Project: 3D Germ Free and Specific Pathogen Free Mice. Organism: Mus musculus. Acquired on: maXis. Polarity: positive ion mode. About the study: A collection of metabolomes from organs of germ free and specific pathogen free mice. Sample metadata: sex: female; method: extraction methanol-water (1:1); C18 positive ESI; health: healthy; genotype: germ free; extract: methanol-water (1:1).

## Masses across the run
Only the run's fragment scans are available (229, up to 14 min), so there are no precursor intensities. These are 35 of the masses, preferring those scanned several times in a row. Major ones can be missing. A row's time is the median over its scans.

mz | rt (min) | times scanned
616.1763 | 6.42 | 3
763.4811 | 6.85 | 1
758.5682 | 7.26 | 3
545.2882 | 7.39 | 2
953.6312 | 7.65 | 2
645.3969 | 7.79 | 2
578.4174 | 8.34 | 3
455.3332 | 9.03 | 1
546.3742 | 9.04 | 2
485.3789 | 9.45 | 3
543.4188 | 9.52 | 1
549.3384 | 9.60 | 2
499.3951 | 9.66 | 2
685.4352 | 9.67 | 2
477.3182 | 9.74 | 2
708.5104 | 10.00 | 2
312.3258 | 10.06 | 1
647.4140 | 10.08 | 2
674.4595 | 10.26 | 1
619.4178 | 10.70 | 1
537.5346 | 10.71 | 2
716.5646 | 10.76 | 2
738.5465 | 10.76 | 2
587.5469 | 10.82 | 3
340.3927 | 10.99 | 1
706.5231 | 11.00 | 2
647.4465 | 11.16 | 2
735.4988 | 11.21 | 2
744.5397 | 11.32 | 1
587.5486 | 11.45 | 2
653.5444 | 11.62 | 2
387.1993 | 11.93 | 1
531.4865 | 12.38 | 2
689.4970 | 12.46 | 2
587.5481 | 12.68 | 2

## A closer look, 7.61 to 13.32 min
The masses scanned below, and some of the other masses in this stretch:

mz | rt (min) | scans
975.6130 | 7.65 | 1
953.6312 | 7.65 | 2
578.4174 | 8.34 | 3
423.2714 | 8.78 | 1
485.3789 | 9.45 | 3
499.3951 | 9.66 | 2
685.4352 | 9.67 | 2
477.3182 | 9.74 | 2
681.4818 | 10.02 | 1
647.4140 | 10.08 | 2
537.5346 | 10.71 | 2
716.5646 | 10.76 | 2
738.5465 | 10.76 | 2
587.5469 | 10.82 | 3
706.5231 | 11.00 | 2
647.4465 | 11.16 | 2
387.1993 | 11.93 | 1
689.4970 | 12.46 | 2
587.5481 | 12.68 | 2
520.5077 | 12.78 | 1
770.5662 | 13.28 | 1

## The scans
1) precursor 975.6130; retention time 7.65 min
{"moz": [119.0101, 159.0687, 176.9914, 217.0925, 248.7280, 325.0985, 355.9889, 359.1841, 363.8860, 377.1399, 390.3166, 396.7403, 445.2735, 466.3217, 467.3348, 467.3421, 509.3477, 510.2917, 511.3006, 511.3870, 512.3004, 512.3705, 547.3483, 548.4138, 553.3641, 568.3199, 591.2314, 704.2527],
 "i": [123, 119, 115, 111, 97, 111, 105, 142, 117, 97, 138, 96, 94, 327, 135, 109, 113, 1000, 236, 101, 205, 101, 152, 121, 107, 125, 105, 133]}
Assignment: Ion formula probably C53H87N2O14+.
Assigned peaks:
159.0687 = C10H9NO+•
176.9914 = C4H3NO7+•
325.0985 = C21H13N2O2+
359.1841 = C21H27O5+
390.3166 = C28H40N+
467.3421 = C33H43N2+
509.3477 = C29H49O7+
510.2917 = C23H44NO11+
512.3004 = C30H42NO6+
547.3483 = C28H51O10+
548.4138 = C29H58NO8+
553.3641 = C33H49N2O5+
591.2314 = C29H37NO12+•
Possible structures for C53H83NO14 [M+NH4]+ (probability):
14% 001, RAD, COC1CC2CCC(C)C(O)(O2)C(=O)C(=O)N2CCCCC2C(=O)OC(C(C)CC2CCC(OCCO)C(OC)C2)CC(=O)C(C)C=C(C)C(O)C(OC)C(=O)C(C)CC(C)C=CC=CC=C1C
86% not listed

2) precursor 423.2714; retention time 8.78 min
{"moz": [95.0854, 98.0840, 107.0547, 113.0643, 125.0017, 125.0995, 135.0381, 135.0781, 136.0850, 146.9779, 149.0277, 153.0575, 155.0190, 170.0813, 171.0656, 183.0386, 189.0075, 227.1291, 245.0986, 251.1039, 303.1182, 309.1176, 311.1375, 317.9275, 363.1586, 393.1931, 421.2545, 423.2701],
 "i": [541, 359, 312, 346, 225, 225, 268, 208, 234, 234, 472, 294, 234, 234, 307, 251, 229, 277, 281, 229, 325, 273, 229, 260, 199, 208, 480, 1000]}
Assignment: By mass alone: 95.0854 C7H11+. Formula: undetermined. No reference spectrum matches.

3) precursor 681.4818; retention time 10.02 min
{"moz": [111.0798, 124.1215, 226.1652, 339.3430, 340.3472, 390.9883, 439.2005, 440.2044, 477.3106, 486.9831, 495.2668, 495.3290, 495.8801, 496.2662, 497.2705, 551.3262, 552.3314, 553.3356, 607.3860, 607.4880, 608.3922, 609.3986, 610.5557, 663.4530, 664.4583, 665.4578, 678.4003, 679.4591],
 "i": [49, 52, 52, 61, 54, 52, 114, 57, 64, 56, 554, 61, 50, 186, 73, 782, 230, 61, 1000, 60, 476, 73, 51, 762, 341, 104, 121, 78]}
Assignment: Ion formula probably C42H67NO4P+. Class: Organic phosphoric acids and derivatives. What was isolated is the M+1 isotope of that ion.

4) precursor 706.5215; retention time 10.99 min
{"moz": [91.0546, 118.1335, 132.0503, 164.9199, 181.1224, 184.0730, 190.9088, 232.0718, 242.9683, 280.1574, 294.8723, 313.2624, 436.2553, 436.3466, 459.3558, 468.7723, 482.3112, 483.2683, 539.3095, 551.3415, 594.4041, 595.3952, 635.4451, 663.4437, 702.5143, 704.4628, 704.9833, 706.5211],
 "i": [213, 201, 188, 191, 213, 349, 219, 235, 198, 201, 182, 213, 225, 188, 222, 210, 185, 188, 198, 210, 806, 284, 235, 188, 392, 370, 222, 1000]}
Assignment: By mass alone: 118.1335 C5H16N3+, 91.0546 C7H7+. Often a marker: 91.0546 (benzyl or tropylium); isomers are possible. Formula: undetermined. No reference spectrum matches.

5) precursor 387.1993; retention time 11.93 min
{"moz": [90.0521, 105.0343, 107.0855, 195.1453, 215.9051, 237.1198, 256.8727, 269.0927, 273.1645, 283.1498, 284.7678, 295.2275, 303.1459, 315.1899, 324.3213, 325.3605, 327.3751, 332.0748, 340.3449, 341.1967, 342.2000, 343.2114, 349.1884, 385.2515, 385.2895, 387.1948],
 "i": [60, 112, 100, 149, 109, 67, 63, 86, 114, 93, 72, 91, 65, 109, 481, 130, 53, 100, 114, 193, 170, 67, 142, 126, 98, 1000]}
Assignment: Losses from the precursor: CO2 to 343.2114. By mass alone: 107.0855 C8H11+. Formula: undetermined. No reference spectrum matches.

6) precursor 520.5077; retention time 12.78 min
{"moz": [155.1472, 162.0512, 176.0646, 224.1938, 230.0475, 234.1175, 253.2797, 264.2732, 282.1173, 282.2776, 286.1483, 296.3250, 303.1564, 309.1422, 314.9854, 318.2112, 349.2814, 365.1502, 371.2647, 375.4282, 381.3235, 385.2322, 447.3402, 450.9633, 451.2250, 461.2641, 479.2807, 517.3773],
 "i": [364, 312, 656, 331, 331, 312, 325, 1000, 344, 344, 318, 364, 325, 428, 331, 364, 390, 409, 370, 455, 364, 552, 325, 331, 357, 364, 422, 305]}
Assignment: Ion formula probably C34H66NO2+. Some main peaks are unassigned, so the spectrum may be mixed.

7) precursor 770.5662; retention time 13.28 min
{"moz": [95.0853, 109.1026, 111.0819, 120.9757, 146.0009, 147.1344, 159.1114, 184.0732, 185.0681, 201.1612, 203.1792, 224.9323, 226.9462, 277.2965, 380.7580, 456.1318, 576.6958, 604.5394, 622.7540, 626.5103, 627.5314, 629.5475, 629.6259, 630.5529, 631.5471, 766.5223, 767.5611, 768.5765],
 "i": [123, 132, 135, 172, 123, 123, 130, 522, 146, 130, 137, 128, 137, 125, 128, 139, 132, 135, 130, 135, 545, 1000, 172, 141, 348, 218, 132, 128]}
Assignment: Ion formula probably C43H81NO8P+.

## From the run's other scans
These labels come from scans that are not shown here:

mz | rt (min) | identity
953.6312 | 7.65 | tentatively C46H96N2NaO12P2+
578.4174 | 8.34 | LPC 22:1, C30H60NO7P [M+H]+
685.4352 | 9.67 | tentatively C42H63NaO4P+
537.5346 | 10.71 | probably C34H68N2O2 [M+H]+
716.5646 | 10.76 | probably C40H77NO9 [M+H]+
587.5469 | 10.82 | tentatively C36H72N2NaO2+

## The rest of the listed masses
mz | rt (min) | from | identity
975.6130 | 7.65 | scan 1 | tentatively C53H87N2O14+
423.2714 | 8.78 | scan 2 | no label
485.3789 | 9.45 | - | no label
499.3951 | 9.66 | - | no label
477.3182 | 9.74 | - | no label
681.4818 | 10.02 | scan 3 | perhaps an isotope peak of C42H67NO4P+
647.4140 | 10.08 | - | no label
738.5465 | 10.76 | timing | probably [M+Na]+ of the molecule that gives 716.5646 (C40H77NO9)
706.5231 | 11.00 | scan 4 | no label
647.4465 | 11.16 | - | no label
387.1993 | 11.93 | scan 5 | no label
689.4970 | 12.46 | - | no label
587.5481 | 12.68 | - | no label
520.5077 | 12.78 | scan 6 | tentatively C34H66NO2+ (the spectrum may be mixed)
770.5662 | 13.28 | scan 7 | tentatively C43H81NO8P+

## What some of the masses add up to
- At 10.76 min, 2 masses probably come from one molecule, C40H77NO9: 716.5646 [M+H]+ and 738.5465 [M+Na]+.